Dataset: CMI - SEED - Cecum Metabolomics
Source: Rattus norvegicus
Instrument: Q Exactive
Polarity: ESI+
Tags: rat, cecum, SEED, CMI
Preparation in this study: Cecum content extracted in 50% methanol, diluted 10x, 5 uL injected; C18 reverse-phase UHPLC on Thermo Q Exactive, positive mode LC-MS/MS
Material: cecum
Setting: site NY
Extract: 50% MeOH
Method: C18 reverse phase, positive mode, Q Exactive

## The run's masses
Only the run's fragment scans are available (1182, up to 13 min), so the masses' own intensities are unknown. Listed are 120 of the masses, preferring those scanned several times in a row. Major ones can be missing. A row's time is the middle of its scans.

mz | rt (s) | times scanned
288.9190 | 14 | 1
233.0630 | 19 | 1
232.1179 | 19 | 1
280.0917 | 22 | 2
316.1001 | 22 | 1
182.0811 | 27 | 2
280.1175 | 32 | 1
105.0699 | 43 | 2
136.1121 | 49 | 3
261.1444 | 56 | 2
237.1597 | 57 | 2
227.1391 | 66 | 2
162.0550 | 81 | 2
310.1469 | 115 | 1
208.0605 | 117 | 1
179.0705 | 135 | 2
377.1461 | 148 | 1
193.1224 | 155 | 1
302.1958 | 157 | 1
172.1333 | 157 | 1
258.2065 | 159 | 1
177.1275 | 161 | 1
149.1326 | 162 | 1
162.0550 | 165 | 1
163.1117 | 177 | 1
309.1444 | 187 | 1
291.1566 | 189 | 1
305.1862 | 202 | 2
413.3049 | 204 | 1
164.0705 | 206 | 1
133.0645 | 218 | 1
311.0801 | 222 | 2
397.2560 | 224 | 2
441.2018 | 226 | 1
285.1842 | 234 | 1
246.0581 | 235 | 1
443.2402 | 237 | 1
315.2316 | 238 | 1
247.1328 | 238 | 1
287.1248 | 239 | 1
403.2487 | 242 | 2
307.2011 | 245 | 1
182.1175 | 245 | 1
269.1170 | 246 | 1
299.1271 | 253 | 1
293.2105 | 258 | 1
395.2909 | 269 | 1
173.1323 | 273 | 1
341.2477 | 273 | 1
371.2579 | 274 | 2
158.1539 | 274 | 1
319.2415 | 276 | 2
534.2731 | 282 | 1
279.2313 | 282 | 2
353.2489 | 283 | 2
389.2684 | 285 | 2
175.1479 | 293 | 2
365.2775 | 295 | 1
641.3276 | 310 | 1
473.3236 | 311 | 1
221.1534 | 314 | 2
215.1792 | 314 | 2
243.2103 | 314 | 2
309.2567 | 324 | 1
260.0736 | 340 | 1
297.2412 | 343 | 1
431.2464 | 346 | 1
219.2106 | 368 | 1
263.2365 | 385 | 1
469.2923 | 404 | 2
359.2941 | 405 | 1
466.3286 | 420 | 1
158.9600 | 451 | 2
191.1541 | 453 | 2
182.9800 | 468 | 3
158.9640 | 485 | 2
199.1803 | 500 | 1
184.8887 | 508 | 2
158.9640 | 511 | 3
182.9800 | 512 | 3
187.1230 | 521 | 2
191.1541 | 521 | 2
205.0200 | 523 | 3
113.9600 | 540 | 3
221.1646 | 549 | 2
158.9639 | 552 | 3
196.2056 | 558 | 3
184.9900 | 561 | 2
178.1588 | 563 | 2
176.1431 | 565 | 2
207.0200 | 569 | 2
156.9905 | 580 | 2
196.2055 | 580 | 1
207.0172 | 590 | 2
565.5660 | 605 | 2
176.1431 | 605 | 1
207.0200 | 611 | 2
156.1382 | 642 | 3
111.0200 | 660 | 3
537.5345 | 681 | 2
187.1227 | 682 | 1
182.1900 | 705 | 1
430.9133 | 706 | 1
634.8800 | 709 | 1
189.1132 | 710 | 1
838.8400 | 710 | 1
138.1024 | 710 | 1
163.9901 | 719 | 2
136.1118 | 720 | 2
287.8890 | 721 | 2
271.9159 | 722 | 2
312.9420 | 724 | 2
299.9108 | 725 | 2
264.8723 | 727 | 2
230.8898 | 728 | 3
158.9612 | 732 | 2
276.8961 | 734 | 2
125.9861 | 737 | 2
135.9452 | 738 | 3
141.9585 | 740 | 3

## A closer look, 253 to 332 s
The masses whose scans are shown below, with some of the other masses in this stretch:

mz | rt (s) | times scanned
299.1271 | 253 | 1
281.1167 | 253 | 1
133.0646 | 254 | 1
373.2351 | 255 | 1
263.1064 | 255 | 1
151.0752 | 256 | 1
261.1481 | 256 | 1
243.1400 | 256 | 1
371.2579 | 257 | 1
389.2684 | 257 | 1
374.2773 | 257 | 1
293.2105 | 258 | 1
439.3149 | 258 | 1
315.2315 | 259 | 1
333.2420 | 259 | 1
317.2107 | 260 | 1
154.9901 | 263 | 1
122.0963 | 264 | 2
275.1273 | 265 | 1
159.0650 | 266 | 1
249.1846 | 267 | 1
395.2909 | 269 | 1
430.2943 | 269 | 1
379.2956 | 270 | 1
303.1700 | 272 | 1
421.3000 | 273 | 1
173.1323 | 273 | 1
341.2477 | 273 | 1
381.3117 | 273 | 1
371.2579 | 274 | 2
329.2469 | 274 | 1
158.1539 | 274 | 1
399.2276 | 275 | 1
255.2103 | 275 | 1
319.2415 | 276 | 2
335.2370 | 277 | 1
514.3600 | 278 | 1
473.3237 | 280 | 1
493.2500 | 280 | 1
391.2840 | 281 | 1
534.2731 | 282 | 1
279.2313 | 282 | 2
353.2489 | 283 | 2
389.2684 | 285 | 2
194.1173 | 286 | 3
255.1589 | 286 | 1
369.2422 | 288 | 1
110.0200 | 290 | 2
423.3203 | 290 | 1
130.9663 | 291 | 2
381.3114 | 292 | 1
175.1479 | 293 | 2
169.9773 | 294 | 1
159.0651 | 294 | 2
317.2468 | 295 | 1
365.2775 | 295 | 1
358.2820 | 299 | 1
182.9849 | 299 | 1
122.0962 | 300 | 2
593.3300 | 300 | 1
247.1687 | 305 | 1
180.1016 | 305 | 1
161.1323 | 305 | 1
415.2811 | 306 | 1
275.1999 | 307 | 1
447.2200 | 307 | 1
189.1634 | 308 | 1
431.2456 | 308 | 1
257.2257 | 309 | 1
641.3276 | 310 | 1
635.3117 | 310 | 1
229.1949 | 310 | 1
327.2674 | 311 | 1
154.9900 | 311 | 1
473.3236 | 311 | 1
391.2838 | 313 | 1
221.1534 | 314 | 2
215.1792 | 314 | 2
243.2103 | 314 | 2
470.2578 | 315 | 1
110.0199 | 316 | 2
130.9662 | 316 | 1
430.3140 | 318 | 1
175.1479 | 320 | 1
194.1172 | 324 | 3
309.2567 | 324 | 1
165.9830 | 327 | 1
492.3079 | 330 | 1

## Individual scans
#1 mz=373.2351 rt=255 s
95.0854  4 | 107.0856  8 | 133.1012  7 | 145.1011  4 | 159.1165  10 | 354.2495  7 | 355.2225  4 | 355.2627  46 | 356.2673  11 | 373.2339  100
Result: Best ion formula, uncertain: C21H34NaO4+.

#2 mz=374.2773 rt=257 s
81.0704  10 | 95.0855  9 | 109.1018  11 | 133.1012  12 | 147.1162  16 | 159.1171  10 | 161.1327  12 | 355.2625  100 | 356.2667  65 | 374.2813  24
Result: Best ion formula, uncertain: C24H37O3+. What was isolated is the M+1 isotope of that ion.

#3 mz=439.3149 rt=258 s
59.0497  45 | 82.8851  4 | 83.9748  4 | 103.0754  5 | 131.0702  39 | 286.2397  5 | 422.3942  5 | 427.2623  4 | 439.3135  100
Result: Small ions: 131.0702 C6H11O3+, 103.0754 C5H11O2+, 59.0497 C3H7O+. Formula candidates: C24H43N2O5+, score 0.19. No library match.

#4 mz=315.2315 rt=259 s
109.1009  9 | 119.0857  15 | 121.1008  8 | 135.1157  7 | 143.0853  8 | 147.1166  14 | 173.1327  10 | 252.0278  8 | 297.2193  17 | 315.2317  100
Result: Likely formula C21H30O2 ([M+H]+, ion C21H31O2+).
Fragment ions:
  109.1009 C8H13+
  119.0857 C9H11+
  121.1008 C9H13+
  143.0853 C11H11+
  147.1166 C11H15+
  173.1327 C13H17+
  315.2317 precursor
Structure candidates for C21H30O2 [M+H]+, most likely first:
  0.32 16-Dehydropregnenolone, CC(=O)C1=CCC2C3CC=C4CC(O)CCC4(C)C3CCC12C
  0.18 CC=C1C(=O)CC2C3CC=C4CC(O)CCC4(C)C3CCC12C
  0.07 3alpha-Hydroxytibolone, C#CC1(O)CCC2C3C(C)CC4=C(CCC(O)C4)C3CCC21C
  0.05 CC1CC23CCC4C(C)(C)C5C=CC4(COC5=O)C2CCC1C3
  0.38 none of these

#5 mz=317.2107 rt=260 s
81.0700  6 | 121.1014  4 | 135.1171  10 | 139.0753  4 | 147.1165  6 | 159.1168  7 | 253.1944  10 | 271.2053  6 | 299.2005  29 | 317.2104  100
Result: Ion formula C20H29O3+; adduct and structure open.
Fragment ions:
  81.0700 C6H9+
  121.1014 C9H13+
  135.1171 C10H15+
  139.0753 C8H11O2+
  147.1165 C11H15+
  159.1168 C12H15+
  253.1944 C19H25+ (CH2O2 + H2O lost)
  271.2053 C19H27O+ (CH2O2 lost)
  299.2005 C20H27O2+ (H2O lost)
  317.2104 precursor

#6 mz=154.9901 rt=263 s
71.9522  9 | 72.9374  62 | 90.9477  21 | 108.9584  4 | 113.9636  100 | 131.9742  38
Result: Reads as inorganic or metal-containing ion.

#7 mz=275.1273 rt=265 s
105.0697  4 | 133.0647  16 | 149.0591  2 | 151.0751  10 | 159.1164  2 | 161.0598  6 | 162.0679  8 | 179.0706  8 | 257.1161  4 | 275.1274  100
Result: Ion formula C16H19O4+; adduct and structure open.
Fragment ions:
  105.0697 C8H9+
  133.0647 C9H9O+
  149.0591 C9H9O2+
  151.0751 C9H11O2+
  159.1164 C12H15+
  161.0598 C10H9O2+
  162.0679 C10H10O2+•
  179.0706 C10H11O3+ (C6H8O lost)
  257.1161 C16H17O3+ (H2O lost)
  275.1274 precursor

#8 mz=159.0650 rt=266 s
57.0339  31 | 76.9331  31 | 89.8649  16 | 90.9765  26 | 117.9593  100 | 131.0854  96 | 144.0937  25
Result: Reads as inorganic or metal-containing ion. A better scan would help confirm this.

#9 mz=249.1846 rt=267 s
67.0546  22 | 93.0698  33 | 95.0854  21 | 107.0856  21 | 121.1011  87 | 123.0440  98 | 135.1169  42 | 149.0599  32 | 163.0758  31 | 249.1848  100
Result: Ion formula C16H25O2+; adduct and structure open.
Fragment ions:
  67.0546 C5H7+
  93.0698 C7H9+
  95.0854 C7H11+
  107.0856 C8H11+
  121.1011 C9H13+
  123.0440 C7H7O2+
  135.1169 C10H15+
  149.0599 C9H9O2+
  163.0758 C10H11O2+ (C6H14 lost)
  249.1848 precursor

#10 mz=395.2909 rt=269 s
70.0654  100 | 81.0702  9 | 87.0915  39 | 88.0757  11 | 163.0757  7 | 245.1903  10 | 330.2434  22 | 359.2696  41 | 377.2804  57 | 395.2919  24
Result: Likely formula C22H38N2O4 ([M+H]+, ion C22H39N2O4+).
Fragment ions:
  70.0654 C4H8N+
  81.0702 C6H9+
  87.0915 C4H11N2+
  88.0757 C4H10NO+
  163.0757 C10H11O2+
  245.1903 C17H25O+
  330.2434 C21H32NO2+
  359.2696 C22H35N2O2+ (2 H2O lost)
  377.2804 C22H37N2O3+ (H2O lost)
  395.2919 precursor

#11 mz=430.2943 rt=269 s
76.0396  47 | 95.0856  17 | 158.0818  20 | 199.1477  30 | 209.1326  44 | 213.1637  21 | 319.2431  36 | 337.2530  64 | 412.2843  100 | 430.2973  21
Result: Ion formula C26H40NO4+; adduct and structure open. Likely class: Steroids and steroid derivatives.
Fragment ions:
  76.0396 C2H6NO2+
  95.0856 C7H11+
  158.0818 C7H12NO3+
  199.1477 C15H19+
  209.1326 C16H17+
  213.1637 C16H21+
  337.2530 C24H33O+ (C2H7NO3 lost)
  412.2843 C26H38NO3+ (H2O lost)
  430.2973 precursor

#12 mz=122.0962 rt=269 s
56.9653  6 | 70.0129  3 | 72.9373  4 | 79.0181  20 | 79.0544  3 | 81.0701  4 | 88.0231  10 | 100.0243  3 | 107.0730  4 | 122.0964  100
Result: Likely formula C8H11N ([M+H]+, ion C8H12N+).

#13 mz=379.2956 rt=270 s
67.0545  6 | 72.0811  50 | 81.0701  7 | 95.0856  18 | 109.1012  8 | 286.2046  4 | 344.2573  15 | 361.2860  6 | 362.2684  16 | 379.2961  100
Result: Ion formula C22H39N2O3+; adduct and structure open.
Fragment ions:
  67.0545 C5H7+
  72.0811 C4H10N+
  81.0701 C6H9+
  95.0856 C7H11+
  109.1012 C8H13+
  344.2573 C22H34NO2+ (H2O + NH3 lost)
  361.2860 C22H37N2O2+ (H2O lost)
  362.2684 C22H36NO3+ (NH3 lost)
  379.2961 precursor

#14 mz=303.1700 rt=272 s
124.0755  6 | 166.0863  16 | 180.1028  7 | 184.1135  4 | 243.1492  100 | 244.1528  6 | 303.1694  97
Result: [M+H]+ of C17H22N2O3; a weak lead is CCC1=C(C)C(=O)NC1=Cc1[nH]c(C)c(CCC(=O)O)c1C or something close to it. Likely class: Tetrapyrroles and derivatives.
Fragment ions:
  124.0755 C7H10NO+
  166.0863 C9H12NO2+
  243.1492 C15H19N2O+ (C2H4O2 lost)
  303.1694 precursor
Structure candidates for C17H22N2O3 [M+H]+, most likely first:
  0.29 CCC1=C(C)C(=O)NC1=Cc1[nH]c(C)c(CCC(=O)O)c1C
  0.05 CCC1=C(CC)C(=Cc2[nH]cc(CCC(=O)O)c2C)NC1=O
  0.04 CCC1=C(C)C(=O)NC1=Cc1cc(C)c(CCCC(=O)O)[nH]1
  0.62 none of these

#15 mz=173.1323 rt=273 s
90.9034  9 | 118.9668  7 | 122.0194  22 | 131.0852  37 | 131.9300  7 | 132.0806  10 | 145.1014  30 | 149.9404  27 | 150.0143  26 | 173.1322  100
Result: Ion formula C13H17+; adduct and structure open. A better scan would help confirm this.

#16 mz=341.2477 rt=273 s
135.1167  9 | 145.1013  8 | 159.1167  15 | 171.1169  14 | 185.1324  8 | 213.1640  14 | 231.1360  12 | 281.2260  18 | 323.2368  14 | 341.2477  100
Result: Ion formula C23H33O2+; adduct and structure open. Likely class: Steroids and steroid derivatives.
Fragment ions:
  135.1167 C10H15+
  145.1013 C11H13+
  159.1167 C12H15+
  171.1169 C13H15+
  185.1324 C14H17+
  213.1640 C16H21+
  281.2260 C21H29+ (C2H4O2 lost)
  323.2368 C23H31O+ (H2O lost)
  341.2477 precursor

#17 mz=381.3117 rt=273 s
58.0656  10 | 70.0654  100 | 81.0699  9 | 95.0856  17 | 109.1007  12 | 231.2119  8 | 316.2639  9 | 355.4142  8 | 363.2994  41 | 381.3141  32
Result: Likely formula C22H40N2O3 ([M+H]+, ion C22H41N2O3+).
Fragment ions:
  58.0656 C3H8N+
  70.0654 C4H8N+
  81.0699 C6H9+
  95.0856 C7H11+
  109.1007 C8H13+
  316.2639 C21H34NO+
  363.2994 C22H39N2O2+ (H2O lost)
  381.3141 precursor

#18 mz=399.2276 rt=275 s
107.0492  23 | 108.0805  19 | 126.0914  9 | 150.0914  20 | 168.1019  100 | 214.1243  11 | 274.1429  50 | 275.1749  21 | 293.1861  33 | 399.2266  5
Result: Likely formula C23H30N2O4 ([M+H]+, ion C23H31N2O4+).
Fragment ions:
  107.0492 C7H7O+
  108.0805 C7H10N+
  126.0914 C7H12NO+
  150.0914 C9H12NO+
  168.1019 C9H14NO2+
  274.1429 C16H20NO3+
  275.1749 C16H23N2O2+
  293.1861 C16H25N2O3+
  399.2266 precursor

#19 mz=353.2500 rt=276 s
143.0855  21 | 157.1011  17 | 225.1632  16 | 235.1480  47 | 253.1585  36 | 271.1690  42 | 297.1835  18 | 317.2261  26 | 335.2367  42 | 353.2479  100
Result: Best ion formula, uncertain: C24H33O2+.
Fragment ions:
  143.0855 C11H11+
  157.1011 C12H13+
  225.1632 C17H21+
  235.1480 C18H19+
  253.1585 C18H21O+
  271.1690 C18H23O2+ (C6H10 lost)
  317.2261 C24H29+ (2 H2O lost)
  335.2367 C24H31O+ (H2O lost)
  353.2479 precursor

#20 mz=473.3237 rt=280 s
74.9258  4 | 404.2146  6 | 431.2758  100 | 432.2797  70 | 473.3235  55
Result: Likely formula C27H46O5 ([M+Na]+, ion C27H46NaO5+).
Fragment ions:
  431.2758 C24H40NaO5+ (C3H6 lost)
  473.3235 precursor
Structure candidates for C27H46O5 [M+Na]+, most likely first:
  0.33 CC(C)OC(=O)CCC(C)C1CCC2C3C(O)CC4CC(O)CCC4(C)C3CC(O)C12C
  0.05 CCCCCCCC1(CCC2CCC(O)C2CC=CCCCC(=O)OC(C)C)OC=CO1 (in silico)
  0.62 none of these

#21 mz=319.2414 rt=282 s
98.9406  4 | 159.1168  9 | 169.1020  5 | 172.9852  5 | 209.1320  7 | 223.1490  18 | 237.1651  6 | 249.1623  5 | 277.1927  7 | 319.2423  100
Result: Best ion formula, uncertain: C24H31+. This ion alone may not settle the call.
Fragment ions:
  159.1168 C12H15+
  169.1020 C13H13+
  209.1320 C16H17+
  223.1490 C17H19+ (C7H12 lost)
  319.2423 precursor

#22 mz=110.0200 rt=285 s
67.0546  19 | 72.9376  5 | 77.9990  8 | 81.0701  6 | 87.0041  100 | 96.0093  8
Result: Formula: undetermined. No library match.

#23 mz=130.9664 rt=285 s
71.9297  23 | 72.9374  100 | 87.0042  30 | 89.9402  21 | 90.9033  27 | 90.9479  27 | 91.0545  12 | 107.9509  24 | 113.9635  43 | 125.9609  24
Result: Reads as inorganic or metal-containing ion.

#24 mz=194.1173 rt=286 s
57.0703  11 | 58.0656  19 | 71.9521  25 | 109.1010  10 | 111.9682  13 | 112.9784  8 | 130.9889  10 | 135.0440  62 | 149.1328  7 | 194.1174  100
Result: Likely formula C11H16NO2 ([M]+, ion C11H16NO2+).
Fragment ions:
  57.0703 C4H9+
  58.0656 C3H8N+
  109.1010 C8H13+ (C3H3NO2 lost)
  135.0440 C8H7O2+ (C3H9N lost)
  194.1174 precursor
Structure candidates for C11H16NO2 [M]+, most likely first:
  0.48 (4-carboxyphenyl)methyl-trimethylazanium, C[N+](C)(C)Cc1ccc(C(=O)O)cc1
  0.03 (3-carboxyphenyl)methyl-trimethylazanium, C[N+](C)(C)Cc1cccc(C(=O)O)c1
  0.49 none of these

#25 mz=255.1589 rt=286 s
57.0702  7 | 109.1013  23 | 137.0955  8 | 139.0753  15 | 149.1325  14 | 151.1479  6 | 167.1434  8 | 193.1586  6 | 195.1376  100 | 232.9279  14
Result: Likely formula C14H22O4 ([M+H]+, ion C14H23O4+).
Fragment ions:
  57.0702 C4H9+
  109.1013 C8H13+
  137.0955 C9H13O+
  139.0753 C8H11O2+
  149.1325 C11H17+
  151.1479 C11H19+
  167.1434 C11H19O+ (C3H4O3 lost)
  193.1586 C13H21O+ (CH2O3 lost)
  195.1376 C12H19O2+ (C2H4O2 lost)

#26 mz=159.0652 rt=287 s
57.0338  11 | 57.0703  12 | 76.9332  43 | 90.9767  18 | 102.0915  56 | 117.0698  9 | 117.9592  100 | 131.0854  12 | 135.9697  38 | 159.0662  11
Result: Reads as inorganic or metal-containing ion. A better scan would help confirm this.

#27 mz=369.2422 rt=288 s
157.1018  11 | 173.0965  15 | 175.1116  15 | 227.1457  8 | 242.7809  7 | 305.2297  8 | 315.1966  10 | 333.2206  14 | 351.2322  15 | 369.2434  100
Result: Best ion formula, uncertain: C24H33O3+.
Fragment ions:
  157.1018 C12H13+
  173.0965 C12H13O+
  175.1116 C12H15O+
  333.2206 C24H29O+ (2 H2O lost)
  351.2322 C24H31O2+ (H2O lost)
  369.2434 precursor
Structure candidates, most likely first:
  0.29 12alpha-hydroxy-3-oxochola-4,6-dien-24-oate, CC(CCC(=O)O)C1CCC2C3C=CC4=CC(=O)CCC4(C)C3CC(O)C12C as [M+H-H2O]+
  0.13 CC(C=CC(=O)O)C1CCC2C3C=CC4=CC(=O)CCC4(C)C3CCC12C as [M+H]+
  0.04 CC12CCC(O)C=C1C1CC1C1C2CCC2(C)C1C1CC1C21CCC(=O)O1 as [M+H]+
  0.54 none of these

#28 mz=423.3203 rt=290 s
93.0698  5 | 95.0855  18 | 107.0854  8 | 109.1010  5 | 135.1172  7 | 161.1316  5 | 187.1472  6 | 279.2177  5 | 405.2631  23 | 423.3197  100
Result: Likely formula C24H42N2O4 ([M+H]+, ion C24H43N2O4+). A better scan would help confirm this.
Fragment ions:
  93.0698 C7H9+
  95.0855 C7H11+
  107.0854 C8H11+
  109.1010 C8H13+
  135.1172 C10H15+
  161.1316 C12H17+
  187.1472 C14H19+
  423.3197 precursor

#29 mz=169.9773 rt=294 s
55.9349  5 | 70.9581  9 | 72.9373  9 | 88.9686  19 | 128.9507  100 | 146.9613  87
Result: Reads as inorganic or metal-containing ion.

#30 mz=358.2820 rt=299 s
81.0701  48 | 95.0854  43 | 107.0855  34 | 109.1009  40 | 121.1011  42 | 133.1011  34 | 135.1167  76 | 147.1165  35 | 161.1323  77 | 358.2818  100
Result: [M+H-2H2O]+ of C24H40O4; a weak lead is ChenoDeoxyCholic acid, CC(CCC(=O)O)C1CCC2C3C(O)CC4CC(O)CCC4(C)C3CCC12C or something close to it. What was isolated is the M+1 isotope of that ion.

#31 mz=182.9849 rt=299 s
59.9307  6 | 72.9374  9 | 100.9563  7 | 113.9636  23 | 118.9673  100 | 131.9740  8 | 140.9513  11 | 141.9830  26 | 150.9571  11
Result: Reads as inorganic or metal-containing ion.

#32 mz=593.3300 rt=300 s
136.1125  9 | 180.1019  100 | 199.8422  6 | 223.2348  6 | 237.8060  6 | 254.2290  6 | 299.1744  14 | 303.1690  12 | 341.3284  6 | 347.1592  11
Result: [M+H]+ of C33H44N4O6; best candidate, uncertain: Urobilinogen, CCC1=C(C)C(Cc2[nH]c(Cc3[nH]c(CC4NC(=O)C(C)=C4CC)c(C)c3CCC(=O)O)c(CCC(=O)O)c2C)NC1=O.
Fragment ions:
  136.1125 C9H14N+
  180.1019 C10H14NO2+
  299.1744 C18H23N2O2+
  347.1592 C18H23N2O5+
Structure candidates for C33H44N4O6 [M+H]+, most likely first:
  0.57 Urobilinogen, CCC1=C(C)C(Cc2[nH]c(Cc3[nH]c(CC4NC(=O)C(C)=C4CC)c(C)c3CCC(=O)O)c(CCC(=O)O)c2C)NC1=O
  0.08 CCC1=C(C)C(Cc2[nH]c(Cc3[nH]c(CC4NC(=O)C(CC)=C4C)c(C)c3CCC(=O)O)c(CCC(=O)O)c2C)NC1=O
  0.35 none of these

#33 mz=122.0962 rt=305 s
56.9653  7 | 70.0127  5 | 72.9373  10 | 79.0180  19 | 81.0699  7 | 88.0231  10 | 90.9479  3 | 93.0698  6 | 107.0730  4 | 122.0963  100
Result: Ion formula C8H12N+; adduct and structure open.

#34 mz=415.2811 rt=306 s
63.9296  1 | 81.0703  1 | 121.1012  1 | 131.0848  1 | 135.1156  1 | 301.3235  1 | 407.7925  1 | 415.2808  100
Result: Likely formula C24H40O4 ([M+Na]+, ion C24H40NaO4+).

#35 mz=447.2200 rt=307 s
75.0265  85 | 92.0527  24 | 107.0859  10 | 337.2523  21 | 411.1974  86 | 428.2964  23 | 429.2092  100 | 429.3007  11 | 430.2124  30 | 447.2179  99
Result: Precursor loses H2O to 429.2092. Small ions: 107.0859 C8H11+. Formula candidates: C25H35O5S+, score 0.19. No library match.

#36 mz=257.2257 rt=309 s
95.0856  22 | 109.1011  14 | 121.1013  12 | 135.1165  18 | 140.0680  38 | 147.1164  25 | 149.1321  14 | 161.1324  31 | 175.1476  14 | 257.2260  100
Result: Ion formula C19H29+; adduct and structure open.
Fragment ions:
  95.0856 C7H11+
  109.1011 C8H13+
  121.1013 C9H13+
  135.1165 C10H15+
  147.1164 C11H15+
  149.1321 C11H17+
  161.1324 C12H17+ (C7H12 lost)
  175.1476 C13H19+ (C6H10 lost)
  257.2260 precursor

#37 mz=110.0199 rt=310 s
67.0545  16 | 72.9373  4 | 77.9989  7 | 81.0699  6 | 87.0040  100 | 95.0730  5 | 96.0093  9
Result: Reads as inorganic or metal-containing ion. A better scan would help confirm this.

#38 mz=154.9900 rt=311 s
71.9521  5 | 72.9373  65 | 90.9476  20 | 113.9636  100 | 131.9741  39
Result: Reads as inorganic or metal-containing ion.

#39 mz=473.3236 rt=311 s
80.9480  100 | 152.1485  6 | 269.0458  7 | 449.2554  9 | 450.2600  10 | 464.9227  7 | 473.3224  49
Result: Best ion formula, uncertain: C29H45O5+. A better scan would help confirm this. Some main peaks are unassigned, so the spectrum may be mixed.

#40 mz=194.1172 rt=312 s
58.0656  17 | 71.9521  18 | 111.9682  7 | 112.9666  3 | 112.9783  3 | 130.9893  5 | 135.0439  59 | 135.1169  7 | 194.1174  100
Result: Likely formula C11H16NO2 ([M]+, ion C11H16NO2+).
Fragment ions:
  58.0656 C3H8N+
  135.0439 C8H7O2+ (C3H9N lost)
  135.1169 C10H15+ (CHNO2 lost)
  194.1174 precursor
Structure candidates for C11H16NO2 [M]+, most likely first:
  0.48 (4-carboxyphenyl)methyl-trimethylazanium, C[N+](C)(C)Cc1ccc(C(=O)O)cc1
  0.03 (3-carboxyphenyl)methyl-trimethylazanium, C[N+](C)(C)Cc1cccc(C(=O)O)c1
  0.49 none of these

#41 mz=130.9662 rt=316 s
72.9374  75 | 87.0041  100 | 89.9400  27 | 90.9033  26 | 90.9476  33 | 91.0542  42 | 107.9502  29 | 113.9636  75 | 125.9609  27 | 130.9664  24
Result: Reads as inorganic or metal-containing ion.

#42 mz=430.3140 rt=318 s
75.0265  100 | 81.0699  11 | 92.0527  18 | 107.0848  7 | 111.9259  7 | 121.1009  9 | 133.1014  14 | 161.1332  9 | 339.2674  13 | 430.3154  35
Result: Likely formula C27H47NO3S ([M+H-2H2O]+, ion C27H44NOS+).
Fragment ions:
  75.0265 C3H7S+
  81.0699 C6H9+
  92.0527 C3H10NS+
  107.0848 C8H11+
  121.1009 C9H13+
  133.1014 C10H13+
  161.1332 C12H17+
  339.2674 C24H35O+ (C3H9NS lost)
  430.3154 precursor
Structure candidates for C27H47NO3S [M+H-2H2O]+, most likely first:
  0.24 CSCCNC(=O)CCC(C)C1CCC2C3C(O)CC4CC(O)CCC4(C)C3CCC12C
  0.11 CSCCNC(=O)CCC(C)C1CCC2C3CC(O)C4CC(O)CCC4(C)C3CCC12C (in silico)
  0.04 CSCCNC(=O)CCC(C)C1CCC2C3CCC4CC(O)CCC4(C)C3CC(O)C12C
  0.61 none of these

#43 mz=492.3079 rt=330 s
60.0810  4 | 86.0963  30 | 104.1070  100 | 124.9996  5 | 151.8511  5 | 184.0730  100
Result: Lipid: LPC 16:2 (C24H46NO7P, [M+H]+).
Fragment ions:
  60.0810 C3H10N+
  86.0963 C5H12N+
  104.1070 C5H14NO+
  124.9996 C2H6O4P+
  184.0730 C5H15NO4P+

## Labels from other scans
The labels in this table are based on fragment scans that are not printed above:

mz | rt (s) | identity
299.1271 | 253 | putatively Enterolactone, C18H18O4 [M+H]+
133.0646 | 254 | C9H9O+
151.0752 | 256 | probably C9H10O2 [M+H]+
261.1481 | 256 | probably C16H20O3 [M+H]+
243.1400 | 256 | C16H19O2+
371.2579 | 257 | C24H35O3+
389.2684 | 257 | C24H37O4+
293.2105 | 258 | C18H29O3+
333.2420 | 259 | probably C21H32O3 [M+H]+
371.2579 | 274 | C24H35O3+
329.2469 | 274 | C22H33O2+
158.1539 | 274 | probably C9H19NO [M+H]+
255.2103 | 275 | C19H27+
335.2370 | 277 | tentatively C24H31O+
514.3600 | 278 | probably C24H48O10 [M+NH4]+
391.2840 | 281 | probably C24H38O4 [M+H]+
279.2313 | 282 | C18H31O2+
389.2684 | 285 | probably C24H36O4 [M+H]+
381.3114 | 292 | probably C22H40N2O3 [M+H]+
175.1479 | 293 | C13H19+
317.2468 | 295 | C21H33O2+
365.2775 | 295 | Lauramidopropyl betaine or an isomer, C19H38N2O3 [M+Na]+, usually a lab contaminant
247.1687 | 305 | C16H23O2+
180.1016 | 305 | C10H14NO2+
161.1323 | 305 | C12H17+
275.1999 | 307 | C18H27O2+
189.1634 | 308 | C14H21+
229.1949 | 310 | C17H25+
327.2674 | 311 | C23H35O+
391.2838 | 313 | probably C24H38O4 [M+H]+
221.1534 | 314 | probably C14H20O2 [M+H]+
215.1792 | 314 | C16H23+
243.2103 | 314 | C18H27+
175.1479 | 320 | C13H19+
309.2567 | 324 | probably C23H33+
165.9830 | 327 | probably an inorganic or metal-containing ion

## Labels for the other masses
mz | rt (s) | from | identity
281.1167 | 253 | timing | probably [M+H-H2O]+ of the molecule that gives 299.1271 (putatively Enterolactone)
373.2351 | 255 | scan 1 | tentatively C21H34NaO4+
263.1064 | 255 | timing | probably [M+H-2H2O]+ of the molecule that gives 299.1271 (putatively Enterolactone)
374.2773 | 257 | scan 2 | perhaps an isotope peak of C24H37O3+
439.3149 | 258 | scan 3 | unknown
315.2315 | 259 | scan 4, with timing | probably [M+H-H2O]+ of the molecule that gives 333.2420 (C21H32O3)
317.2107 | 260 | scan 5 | C20H29O3+
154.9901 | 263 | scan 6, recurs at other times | probably an inorganic or metal-containing ion (perhaps background, or a peak's tail)
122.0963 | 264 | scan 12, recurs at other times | probably C8H11N [M+H]+ (perhaps background, or a peak's tail)
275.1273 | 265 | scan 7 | C16H19O4+
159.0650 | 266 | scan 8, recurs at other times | probably an inorganic or metal-containing ion (perhaps background, or a peak's tail)
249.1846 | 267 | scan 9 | C16H25O2+
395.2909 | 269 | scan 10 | probably C22H38N2O4 [M+H]+
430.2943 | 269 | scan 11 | C26H40NO4+
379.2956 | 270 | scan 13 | C22H39N2O3+
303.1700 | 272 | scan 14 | tentatively CCC1=C(C)C(=O)NC1=Cc1[nH]c(C)c(CCC(=O)O)c1C or an isomer, C17H22N2O3 [M+H]+
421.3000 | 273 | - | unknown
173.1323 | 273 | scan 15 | probably C13H17+
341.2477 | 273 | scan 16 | C23H33O2+
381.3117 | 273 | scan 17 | probably C22H40N2O3 [M+H]+
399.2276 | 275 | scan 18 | probably C23H30N2O4 [M+H]+
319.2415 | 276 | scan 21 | tentatively C24H31+
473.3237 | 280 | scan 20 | probably C27H46O5 [M+Na]+
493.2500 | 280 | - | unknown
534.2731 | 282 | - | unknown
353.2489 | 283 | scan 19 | tentatively C24H33O2+
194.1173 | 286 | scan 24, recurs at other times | probably C11H16NO2 [M]+ (perhaps background, or a peak's tail)
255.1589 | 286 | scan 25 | probably C14H22O4 [M+H]+
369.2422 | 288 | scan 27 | tentatively C24H33O3+
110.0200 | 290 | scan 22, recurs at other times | unknown (perhaps background, or a peak's tail)
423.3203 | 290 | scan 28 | probably C24H42N2O4 [M+H]+
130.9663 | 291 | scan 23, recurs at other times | probably an inorganic or metal-containing ion (perhaps background, or a peak's tail)
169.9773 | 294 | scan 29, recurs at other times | probably an inorganic or metal-containing ion (perhaps background, or a peak's tail)
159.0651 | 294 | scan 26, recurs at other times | probably an inorganic or metal-containing ion (perhaps background, or a peak's tail)
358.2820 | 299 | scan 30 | perhaps an isotope peak of C24H37O2+
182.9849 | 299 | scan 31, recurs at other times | probably an inorganic or metal-containing ion (perhaps background, or a peak's tail)
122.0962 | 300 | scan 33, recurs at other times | probably C8H12N+ (perhaps background, or a peak's tail)
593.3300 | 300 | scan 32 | tentatively Urobilinogen, C33H44N4O6 [M+H]+
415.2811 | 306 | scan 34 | probably C24H40O4 [M+Na]+
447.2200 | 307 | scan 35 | unknown
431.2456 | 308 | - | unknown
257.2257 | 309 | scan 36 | C19H29+
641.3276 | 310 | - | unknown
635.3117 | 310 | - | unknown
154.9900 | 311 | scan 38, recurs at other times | probably an inorganic or metal-containing ion (perhaps background, or a peak's tail)
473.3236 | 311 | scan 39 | tentatively C29H45O5+ (the spectrum may be mixed)
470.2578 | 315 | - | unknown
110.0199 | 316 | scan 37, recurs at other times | probably an inorganic or metal-containing ion (perhaps background, or a peak's tail)
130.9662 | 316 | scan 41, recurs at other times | probably an inorganic or metal-containing ion (perhaps background, or a peak's tail)
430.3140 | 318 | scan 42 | probably C27H47NO3S [M+H-2H2O]+
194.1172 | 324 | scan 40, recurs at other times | probably C11H16NO2 [M]+ (perhaps background, or a peak's tail)
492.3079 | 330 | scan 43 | LPC 16:2, C24H46NO7P [M+H]+

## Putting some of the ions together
- At 253 s, 3 masses probably come from one molecule, putatively Enterolactone (C18H18O4): 299.1271 [M+H]+, 281.1167 [M+H-H2O]+ and 263.1064 [M+H-2H2O]+.
- At 259 s, 2 masses probably come from one molecule, C21H32O3: 333.2420 [M+H]+ and 315.2315 [M+H-H2O]+.